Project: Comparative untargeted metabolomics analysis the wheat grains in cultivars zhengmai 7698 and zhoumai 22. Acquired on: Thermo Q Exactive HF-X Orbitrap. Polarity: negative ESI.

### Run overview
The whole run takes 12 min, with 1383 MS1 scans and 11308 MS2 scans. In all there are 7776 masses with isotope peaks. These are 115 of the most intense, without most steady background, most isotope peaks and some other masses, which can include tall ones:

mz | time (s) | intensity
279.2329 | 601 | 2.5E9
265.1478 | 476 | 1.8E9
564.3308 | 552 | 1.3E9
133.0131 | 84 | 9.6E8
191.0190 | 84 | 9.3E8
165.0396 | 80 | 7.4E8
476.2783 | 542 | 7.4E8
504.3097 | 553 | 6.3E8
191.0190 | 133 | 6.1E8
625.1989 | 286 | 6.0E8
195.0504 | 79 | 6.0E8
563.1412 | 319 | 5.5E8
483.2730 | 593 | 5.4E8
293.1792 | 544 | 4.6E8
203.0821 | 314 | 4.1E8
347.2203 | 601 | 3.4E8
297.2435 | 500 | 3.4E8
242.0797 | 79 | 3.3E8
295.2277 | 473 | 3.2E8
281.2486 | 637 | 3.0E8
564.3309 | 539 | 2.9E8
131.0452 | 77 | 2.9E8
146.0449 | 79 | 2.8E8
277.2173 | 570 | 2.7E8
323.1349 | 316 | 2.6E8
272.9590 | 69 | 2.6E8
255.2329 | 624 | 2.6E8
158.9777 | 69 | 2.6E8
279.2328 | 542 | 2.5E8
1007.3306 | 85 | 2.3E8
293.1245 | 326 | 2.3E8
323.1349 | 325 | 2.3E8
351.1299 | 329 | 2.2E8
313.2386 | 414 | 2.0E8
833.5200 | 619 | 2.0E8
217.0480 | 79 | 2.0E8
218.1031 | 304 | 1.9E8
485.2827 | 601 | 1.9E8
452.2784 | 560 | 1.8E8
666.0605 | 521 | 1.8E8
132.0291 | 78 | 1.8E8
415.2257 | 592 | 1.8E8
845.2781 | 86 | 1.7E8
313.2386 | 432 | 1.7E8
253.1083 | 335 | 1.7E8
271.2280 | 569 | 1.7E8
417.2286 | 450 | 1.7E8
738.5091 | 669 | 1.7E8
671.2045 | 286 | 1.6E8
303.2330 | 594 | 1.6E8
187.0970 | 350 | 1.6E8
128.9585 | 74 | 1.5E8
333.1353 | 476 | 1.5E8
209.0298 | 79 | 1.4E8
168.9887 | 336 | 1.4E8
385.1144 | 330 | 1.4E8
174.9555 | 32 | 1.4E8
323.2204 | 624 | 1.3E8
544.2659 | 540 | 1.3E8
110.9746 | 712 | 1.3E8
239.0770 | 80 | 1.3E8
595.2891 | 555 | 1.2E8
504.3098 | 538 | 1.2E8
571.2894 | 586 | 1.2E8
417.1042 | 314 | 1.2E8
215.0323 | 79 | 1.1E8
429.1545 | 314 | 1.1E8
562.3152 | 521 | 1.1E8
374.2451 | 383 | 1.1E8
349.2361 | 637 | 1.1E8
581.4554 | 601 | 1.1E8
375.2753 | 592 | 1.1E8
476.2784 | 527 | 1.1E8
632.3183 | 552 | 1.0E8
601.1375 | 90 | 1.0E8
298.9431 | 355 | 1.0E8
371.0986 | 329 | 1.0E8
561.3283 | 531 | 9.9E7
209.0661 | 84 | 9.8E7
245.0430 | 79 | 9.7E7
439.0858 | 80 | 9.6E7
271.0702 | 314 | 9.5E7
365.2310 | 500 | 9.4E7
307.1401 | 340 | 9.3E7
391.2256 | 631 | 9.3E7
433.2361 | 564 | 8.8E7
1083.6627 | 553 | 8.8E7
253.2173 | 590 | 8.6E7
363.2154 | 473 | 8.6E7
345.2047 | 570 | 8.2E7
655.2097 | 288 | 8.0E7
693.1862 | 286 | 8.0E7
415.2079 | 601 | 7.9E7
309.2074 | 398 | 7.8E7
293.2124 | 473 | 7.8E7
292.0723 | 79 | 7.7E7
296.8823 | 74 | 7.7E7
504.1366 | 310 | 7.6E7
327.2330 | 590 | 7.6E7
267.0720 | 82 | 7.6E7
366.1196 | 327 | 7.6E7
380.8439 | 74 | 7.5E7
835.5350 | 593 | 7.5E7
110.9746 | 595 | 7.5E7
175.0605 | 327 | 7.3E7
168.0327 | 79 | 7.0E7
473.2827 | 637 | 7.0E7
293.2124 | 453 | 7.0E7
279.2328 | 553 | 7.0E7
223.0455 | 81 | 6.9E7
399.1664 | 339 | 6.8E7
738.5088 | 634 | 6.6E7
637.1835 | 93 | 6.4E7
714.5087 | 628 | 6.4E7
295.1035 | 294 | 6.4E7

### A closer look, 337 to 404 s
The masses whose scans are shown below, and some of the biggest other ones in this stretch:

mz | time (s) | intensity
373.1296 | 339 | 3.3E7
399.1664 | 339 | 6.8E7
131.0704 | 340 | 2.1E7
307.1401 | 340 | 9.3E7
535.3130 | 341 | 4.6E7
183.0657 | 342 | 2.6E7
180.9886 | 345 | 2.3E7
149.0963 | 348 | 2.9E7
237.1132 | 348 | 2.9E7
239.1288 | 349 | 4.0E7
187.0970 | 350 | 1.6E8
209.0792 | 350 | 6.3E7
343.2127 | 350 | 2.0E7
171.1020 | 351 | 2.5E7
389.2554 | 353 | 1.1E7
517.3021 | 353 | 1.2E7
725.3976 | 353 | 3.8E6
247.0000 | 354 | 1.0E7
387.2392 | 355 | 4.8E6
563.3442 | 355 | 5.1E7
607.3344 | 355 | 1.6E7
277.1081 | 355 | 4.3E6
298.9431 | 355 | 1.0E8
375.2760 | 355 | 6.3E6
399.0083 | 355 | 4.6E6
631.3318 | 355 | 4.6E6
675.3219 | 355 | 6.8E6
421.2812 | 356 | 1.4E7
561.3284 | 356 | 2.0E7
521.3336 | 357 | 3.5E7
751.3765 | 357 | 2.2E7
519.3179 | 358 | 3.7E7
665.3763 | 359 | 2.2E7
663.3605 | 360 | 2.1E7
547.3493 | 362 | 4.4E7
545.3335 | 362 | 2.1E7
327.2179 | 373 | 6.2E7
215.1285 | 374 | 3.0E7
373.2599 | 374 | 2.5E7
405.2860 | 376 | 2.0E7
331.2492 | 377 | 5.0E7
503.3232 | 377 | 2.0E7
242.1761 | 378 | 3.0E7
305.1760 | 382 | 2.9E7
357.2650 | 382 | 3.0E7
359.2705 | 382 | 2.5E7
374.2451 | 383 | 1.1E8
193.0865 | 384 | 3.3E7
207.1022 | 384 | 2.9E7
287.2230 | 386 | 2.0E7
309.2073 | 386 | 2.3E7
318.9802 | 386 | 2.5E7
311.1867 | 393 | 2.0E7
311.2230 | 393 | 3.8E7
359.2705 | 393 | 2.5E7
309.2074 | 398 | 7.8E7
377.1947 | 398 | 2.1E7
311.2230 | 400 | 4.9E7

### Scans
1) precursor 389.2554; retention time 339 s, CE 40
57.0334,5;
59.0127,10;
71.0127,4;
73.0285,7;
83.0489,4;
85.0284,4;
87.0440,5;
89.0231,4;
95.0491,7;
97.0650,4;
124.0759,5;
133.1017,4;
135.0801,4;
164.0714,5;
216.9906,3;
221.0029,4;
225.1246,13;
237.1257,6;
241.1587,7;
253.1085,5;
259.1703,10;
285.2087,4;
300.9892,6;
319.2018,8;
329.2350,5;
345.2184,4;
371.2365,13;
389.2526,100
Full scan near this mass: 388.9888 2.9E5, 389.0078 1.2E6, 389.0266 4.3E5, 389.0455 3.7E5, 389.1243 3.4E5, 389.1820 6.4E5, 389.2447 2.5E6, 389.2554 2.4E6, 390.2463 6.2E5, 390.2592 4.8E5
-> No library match. No formula scored well. The spectrum may be mixed.

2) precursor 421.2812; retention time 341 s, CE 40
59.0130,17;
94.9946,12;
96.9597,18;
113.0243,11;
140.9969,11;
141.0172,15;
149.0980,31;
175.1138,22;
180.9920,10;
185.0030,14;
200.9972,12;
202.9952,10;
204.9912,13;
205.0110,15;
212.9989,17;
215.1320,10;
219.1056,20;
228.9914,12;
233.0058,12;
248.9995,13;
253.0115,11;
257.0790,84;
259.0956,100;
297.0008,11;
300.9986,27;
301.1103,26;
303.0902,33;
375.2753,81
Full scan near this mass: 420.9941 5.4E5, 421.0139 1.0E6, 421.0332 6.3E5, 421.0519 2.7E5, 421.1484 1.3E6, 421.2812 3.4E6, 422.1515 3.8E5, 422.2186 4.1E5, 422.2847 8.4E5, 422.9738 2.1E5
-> Tentative composition C21H41O8-. This ion alone may not settle the call. The spectrum may be mixed.

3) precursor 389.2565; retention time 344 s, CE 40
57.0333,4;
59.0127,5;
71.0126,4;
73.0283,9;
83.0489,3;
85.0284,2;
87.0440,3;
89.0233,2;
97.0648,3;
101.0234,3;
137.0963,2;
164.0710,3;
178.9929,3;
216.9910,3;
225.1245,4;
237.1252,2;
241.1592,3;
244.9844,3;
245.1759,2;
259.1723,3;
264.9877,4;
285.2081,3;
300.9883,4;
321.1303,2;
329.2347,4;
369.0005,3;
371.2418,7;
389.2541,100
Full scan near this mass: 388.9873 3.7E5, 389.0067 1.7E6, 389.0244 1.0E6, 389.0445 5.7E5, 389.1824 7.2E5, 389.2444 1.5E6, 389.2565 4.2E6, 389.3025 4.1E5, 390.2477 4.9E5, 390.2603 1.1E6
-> Tentative composition C20H37O7-. The spectrum may be mixed.
Annotated peaks:
  389.2541 precursor
  371.2418 C20H35O6- (loss of H2O)
  241.1592 C17H21O-
  137.0963 C9H13O-
  101.0234 C4H5O3-
  97.0648 C6H9O-
  89.0233 C3H5O3-
  87.0440 C4H7O2-
  85.0284 C4H5O2-
  83.0489 C5H7O-
  73.0283 C3H5O2-
  71.0126 C3H3O2-
  59.0127 C2H3O2-
  57.0333 C3H5O-

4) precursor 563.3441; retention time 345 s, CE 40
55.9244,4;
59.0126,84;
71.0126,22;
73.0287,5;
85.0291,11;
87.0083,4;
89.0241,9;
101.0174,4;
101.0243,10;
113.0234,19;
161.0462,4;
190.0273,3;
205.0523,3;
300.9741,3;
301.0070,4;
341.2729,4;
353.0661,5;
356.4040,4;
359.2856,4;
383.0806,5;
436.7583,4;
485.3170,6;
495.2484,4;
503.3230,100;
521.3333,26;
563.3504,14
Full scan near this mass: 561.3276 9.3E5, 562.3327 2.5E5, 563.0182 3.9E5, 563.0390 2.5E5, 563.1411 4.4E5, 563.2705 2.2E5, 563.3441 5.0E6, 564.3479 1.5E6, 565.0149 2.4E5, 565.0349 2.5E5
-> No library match. No formula scored well.

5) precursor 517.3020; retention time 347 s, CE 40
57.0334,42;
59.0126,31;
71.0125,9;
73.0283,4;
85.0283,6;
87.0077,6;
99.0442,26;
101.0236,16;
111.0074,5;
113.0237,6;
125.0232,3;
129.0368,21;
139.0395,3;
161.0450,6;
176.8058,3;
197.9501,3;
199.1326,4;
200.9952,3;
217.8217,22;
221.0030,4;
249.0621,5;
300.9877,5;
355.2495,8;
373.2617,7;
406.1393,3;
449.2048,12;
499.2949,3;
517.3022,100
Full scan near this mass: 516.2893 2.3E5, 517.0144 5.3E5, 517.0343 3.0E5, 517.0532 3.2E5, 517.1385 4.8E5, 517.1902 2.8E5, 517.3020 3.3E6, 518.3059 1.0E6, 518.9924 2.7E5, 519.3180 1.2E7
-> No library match. No formula scored well.

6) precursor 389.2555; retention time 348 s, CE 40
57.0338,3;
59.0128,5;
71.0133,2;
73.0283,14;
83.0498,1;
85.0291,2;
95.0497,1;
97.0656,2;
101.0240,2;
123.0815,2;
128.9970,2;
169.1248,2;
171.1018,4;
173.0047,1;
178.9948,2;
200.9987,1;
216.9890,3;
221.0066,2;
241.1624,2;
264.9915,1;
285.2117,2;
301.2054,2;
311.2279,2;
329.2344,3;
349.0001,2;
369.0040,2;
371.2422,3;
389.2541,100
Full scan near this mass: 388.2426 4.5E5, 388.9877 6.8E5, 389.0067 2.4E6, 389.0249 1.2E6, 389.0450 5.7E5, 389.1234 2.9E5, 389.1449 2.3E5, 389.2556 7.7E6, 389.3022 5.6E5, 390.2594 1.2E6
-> Tentative composition C20H37O7-.
Annotated peaks:
  389.2541 precursor
  371.2422 C20H35O6- (loss of H2O)
  171.1018 C9H15O3-
  123.0815 C8H11O-
  101.0240 C4H5O3-
  97.0656 C6H9O-
  95.0497 C6H7O-
  85.0291 C4H5O2-
  83.0498 C5H7O-
  73.0283 C3H5O2-
  71.0133 C3H3O2-
  59.0128 C2H3O2-
  57.0338 C3H5O-

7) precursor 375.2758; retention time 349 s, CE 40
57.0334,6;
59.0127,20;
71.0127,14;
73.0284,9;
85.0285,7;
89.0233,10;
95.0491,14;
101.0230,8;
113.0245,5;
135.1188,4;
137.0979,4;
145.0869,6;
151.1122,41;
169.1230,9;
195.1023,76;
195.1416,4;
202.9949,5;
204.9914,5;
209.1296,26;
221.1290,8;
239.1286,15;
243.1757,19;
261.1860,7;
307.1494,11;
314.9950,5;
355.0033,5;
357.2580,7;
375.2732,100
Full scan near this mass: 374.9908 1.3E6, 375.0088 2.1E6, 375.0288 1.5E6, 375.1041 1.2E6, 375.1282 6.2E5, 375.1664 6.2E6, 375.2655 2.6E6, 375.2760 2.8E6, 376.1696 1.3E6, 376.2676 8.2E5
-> C20H39O6-; most likely C20H40O6 as [M-H]-. No structure assigned. The spectrum may be mixed.
Annotated peaks:
  375.2732 precursor
  195.1023 C11H15O3-
  169.1230 C10H17O2-
  151.1122 C10H15O-
  145.0869 C7H13O3-
  113.0245 C5H5O3-
  101.0230 C4H5O3-
  95.0491 C6H7O-
  89.0233 C3H5O3-
  85.0285 C4H5O2-
  73.0284 C3H5O2-
  71.0127 C3H3O2-
  59.0127 C2H3O2-
  57.0334 C3H5O-

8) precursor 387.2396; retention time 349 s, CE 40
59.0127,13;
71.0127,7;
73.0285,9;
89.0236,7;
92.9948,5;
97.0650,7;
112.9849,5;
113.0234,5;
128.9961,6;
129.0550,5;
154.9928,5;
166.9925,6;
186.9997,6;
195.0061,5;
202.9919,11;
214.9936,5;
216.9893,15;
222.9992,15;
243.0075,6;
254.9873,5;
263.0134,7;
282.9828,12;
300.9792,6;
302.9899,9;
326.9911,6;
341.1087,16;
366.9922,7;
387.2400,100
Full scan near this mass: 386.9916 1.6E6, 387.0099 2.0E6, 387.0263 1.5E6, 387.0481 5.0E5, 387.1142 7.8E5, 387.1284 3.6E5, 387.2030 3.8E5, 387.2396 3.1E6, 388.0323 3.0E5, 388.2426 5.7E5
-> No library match. No formula scored well. The spectrum may be mixed.

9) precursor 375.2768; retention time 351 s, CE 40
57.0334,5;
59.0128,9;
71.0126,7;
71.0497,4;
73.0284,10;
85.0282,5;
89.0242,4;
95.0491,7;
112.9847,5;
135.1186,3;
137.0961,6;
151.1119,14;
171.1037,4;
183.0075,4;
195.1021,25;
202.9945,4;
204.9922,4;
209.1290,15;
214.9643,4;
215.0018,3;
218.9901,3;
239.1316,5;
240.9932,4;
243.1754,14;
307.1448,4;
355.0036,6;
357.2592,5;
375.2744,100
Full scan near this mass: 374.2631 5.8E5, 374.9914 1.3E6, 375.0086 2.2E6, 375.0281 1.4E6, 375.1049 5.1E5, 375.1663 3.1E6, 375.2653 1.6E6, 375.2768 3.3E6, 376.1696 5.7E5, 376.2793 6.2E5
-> C20H39O6-; most likely C20H40O6 as [M-H]-. No structure assigned. The spectrum may be mixed.

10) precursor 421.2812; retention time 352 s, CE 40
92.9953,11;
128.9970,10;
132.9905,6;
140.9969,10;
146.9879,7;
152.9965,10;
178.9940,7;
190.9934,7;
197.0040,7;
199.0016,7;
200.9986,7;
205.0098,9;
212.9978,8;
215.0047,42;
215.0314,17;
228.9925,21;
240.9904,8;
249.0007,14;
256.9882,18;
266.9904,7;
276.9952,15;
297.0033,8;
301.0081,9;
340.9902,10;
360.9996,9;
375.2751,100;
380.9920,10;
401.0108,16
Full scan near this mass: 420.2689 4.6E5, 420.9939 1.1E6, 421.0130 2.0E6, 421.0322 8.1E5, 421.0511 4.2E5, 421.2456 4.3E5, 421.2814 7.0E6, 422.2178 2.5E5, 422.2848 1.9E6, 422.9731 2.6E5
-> Elutes with scan 7, and together they fit one molecule, C20H40O6, as [M-H]- there and [M+HCOO]- here. That would make the ion C21H41O8-.

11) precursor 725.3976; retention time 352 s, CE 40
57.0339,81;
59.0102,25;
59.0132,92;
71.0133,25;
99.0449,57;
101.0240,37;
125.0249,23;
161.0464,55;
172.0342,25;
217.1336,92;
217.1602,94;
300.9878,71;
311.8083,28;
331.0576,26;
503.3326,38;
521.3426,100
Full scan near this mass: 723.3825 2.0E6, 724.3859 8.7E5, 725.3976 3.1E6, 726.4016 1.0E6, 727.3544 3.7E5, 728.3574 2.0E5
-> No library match. No formula scored well.

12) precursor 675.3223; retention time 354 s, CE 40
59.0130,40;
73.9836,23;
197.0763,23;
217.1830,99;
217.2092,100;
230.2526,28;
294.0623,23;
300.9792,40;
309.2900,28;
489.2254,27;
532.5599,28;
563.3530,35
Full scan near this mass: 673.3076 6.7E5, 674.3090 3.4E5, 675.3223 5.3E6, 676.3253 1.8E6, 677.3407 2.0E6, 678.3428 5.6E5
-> Composition C30H50F3O13-; not identified further. This ion alone may not settle the call. Some main peaks are unassigned, so the spectrum may be mixed.

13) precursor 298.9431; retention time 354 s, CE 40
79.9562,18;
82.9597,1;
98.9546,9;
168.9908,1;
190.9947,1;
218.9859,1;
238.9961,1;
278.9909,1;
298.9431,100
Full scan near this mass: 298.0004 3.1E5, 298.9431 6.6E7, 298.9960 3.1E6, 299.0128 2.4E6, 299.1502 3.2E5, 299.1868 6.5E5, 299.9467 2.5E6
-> Reads as inorganic or metal-containing ion.

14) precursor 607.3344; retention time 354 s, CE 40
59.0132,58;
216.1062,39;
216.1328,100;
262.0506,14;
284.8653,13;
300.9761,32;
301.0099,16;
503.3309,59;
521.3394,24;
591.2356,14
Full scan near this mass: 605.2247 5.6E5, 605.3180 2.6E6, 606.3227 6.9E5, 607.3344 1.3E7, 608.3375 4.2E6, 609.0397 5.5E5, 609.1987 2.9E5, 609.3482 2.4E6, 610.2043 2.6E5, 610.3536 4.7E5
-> Composition C29H51O13-; not identified further. This ion alone may not settle the call. Some main peaks are unassigned, so the spectrum may be mixed.

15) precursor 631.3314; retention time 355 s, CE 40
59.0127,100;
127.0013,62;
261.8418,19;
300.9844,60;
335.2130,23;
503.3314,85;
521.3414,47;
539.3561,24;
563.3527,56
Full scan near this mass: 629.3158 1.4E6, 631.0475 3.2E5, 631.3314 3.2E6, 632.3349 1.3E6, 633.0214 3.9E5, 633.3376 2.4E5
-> Tentative composition C29H52NaO13-. This ion alone may not settle the call.
Annotated peaks:
  127.0013 C3H4NaO4-
  59.0127 C2H3O2-

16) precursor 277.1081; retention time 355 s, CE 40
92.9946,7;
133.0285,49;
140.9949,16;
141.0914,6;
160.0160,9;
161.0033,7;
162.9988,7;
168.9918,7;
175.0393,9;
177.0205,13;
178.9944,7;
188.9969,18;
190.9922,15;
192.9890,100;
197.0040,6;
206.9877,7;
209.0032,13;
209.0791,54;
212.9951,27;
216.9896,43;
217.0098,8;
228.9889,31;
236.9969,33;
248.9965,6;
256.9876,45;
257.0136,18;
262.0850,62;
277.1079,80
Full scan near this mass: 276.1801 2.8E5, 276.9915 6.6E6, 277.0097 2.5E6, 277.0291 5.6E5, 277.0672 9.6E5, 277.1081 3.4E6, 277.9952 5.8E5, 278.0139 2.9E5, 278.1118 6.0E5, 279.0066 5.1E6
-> C15H17O5-; most likely C15H18O5 as [M-H]-. No structure assigned. Some main peaks are unassigned, so the spectrum may be mixed. The spectrum may be mixed.

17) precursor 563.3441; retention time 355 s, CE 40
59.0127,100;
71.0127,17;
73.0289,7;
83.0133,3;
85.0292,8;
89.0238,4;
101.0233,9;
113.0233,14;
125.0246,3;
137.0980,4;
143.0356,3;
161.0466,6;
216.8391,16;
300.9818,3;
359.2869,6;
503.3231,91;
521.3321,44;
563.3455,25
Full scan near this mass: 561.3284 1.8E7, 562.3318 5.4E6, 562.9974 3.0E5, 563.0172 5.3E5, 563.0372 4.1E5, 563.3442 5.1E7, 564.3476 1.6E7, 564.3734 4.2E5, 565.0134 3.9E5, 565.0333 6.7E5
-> Tentative composition C28H51O11-. This ion alone may not settle the call.

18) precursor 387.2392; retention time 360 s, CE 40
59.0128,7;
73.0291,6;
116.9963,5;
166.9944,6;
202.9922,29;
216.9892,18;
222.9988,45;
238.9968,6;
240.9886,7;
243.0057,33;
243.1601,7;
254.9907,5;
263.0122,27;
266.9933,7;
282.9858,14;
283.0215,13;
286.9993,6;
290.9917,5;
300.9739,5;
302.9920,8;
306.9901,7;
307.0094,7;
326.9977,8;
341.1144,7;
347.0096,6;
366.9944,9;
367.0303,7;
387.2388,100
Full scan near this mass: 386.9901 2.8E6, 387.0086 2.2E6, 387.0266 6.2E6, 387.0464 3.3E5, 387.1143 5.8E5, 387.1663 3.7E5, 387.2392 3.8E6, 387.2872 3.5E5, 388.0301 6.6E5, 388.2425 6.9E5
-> Tentative composition C20H35O7-. Some main peaks are unassigned, so the spectrum may be mixed. The spectrum may be mixed.

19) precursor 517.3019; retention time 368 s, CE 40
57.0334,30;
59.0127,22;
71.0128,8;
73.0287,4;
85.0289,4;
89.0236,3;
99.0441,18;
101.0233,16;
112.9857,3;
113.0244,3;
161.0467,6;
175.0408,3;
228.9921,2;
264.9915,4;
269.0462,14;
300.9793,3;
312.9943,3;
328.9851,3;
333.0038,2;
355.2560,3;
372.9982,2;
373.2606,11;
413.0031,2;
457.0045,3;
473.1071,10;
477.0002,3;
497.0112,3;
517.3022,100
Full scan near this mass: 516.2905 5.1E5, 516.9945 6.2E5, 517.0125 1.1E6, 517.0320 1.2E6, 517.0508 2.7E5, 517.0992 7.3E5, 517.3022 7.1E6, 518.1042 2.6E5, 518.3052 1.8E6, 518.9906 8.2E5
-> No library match. No formula scored well.

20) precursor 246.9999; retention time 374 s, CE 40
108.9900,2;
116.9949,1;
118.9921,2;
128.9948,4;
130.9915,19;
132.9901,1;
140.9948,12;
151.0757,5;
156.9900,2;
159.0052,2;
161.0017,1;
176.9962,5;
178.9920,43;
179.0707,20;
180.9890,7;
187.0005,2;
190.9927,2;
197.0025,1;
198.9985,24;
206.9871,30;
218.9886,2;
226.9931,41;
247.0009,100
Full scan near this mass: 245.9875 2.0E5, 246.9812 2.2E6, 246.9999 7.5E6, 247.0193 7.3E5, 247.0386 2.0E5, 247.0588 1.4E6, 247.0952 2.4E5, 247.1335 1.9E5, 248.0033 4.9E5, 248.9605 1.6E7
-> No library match. No formula scored well. Losses from the precursor: HF to 226.9931.

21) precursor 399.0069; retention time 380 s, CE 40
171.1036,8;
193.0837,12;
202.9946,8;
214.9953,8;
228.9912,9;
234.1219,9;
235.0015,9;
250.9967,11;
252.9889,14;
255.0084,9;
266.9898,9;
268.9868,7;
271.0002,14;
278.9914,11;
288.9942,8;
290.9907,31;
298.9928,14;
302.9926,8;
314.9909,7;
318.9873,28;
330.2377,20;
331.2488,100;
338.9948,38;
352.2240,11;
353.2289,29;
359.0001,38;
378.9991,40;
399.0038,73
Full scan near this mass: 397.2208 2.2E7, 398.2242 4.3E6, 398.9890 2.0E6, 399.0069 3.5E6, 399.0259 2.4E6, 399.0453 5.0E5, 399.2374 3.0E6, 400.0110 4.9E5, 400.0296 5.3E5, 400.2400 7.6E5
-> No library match. No formula scored well. Losses from the precursor: HF to 378.9991. The spectrum may be mixed.

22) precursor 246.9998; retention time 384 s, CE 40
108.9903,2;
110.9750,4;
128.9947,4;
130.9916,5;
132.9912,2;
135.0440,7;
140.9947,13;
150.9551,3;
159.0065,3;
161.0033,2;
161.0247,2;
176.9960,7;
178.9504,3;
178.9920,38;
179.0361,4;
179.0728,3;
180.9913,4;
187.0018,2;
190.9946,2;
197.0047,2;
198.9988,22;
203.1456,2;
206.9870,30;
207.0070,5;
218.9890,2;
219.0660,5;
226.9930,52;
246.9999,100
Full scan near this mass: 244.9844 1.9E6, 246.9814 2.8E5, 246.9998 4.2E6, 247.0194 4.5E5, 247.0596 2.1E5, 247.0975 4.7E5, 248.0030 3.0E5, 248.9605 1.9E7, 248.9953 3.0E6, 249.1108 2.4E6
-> Tentative composition C8H2F7O-. This scan alone may not settle the call.
Annotated peaks:
  246.9999 precursor
  226.9930 C8HF6O- (loss of HF)
  176.9960 C7HF4O- (loss of CHF3)

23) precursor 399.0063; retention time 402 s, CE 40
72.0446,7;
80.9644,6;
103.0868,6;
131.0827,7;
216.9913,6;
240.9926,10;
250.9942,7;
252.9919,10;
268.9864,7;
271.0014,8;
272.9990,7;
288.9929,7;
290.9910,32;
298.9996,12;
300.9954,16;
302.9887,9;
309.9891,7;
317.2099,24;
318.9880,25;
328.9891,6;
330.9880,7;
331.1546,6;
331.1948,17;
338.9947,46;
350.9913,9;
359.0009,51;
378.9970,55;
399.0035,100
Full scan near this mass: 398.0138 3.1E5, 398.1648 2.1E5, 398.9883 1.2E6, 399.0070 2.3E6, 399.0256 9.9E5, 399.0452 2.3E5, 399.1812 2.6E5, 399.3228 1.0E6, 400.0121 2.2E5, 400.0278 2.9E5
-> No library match. No formula scored well. Losses from the precursor: HF to 378.9970. The spectrum may be mixed.

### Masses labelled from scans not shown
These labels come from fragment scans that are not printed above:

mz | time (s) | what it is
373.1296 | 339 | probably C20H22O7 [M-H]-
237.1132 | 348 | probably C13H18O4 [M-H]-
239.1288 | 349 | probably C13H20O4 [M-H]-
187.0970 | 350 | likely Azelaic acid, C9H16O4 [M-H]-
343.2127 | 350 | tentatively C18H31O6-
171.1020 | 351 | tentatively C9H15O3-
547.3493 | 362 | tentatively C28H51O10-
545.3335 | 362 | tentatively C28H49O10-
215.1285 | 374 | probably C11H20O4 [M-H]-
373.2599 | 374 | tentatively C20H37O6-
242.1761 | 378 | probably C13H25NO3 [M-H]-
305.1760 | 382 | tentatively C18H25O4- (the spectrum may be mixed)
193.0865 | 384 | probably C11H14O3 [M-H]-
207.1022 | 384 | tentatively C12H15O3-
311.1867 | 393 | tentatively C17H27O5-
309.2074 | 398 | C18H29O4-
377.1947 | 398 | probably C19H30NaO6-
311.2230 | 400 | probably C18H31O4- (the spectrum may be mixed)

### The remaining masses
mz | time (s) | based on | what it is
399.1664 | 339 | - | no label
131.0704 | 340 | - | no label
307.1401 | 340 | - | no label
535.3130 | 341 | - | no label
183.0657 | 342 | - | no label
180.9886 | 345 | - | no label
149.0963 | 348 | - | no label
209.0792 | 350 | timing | probably [M+Na-2H]- of the molecule that gives 187.0970 (likely Azelaic acid)
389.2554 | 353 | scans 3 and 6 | tentatively C20H37O7- (the spectrum may be mixed)
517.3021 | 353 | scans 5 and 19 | no label
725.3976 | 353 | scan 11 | no label
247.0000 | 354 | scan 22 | tentatively C8H2F7O-
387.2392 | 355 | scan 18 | tentatively C20H35O7- (the spectrum may be mixed)
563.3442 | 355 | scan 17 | tentatively C28H51O11-
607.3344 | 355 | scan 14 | probably C29H51O13- (the spectrum may be mixed), which with 561.3284 fits [M+HCOO]- of C28H50O11
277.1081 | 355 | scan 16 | probably C15H18O5 [M-H]- (the spectrum may be mixed)
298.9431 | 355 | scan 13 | probably an inorganic or metal-containing ion
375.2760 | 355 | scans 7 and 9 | probably C20H40O6 [M-H]- (the spectrum may be mixed)
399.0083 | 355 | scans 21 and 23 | no label
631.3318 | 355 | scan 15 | tentatively C29H52NaO13-
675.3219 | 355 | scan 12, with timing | probably C30H50F3O13- (the spectrum may be mixed), though it may just be [M+HCOO+HCOONa]- of the molecule that gives 607.3344 (C28H50O11)
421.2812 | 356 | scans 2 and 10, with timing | probably [M+HCOO]- of the molecule that gives 375.2760 (C20H40O6)
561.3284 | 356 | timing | probably [M-H]- of the molecule that gives 607.3344 (C28H50O11)
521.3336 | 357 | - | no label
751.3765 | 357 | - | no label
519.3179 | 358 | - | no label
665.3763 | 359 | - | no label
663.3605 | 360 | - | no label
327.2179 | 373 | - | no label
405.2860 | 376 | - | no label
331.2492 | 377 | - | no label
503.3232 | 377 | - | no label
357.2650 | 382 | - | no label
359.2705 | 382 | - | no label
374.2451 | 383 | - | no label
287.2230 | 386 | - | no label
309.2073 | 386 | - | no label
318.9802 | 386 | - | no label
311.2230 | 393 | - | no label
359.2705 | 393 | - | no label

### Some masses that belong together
- At 350 s, 2 masses probably come from one molecule, likely Azelaic acid (C9H16O4): 187.0970 [M-H]- and 209.0792 [M+Na-2H]-.
- At 355 s, 2 masses probably come from one molecule, C28H50O11: 607.3344 [M+HCOO]- and 561.3284 [M-H]-.
- At 355 s, 2 masses probably come from one molecule, C20H40O6: 375.2760 [M-H]- and 421.2812 [M+HCOO]-.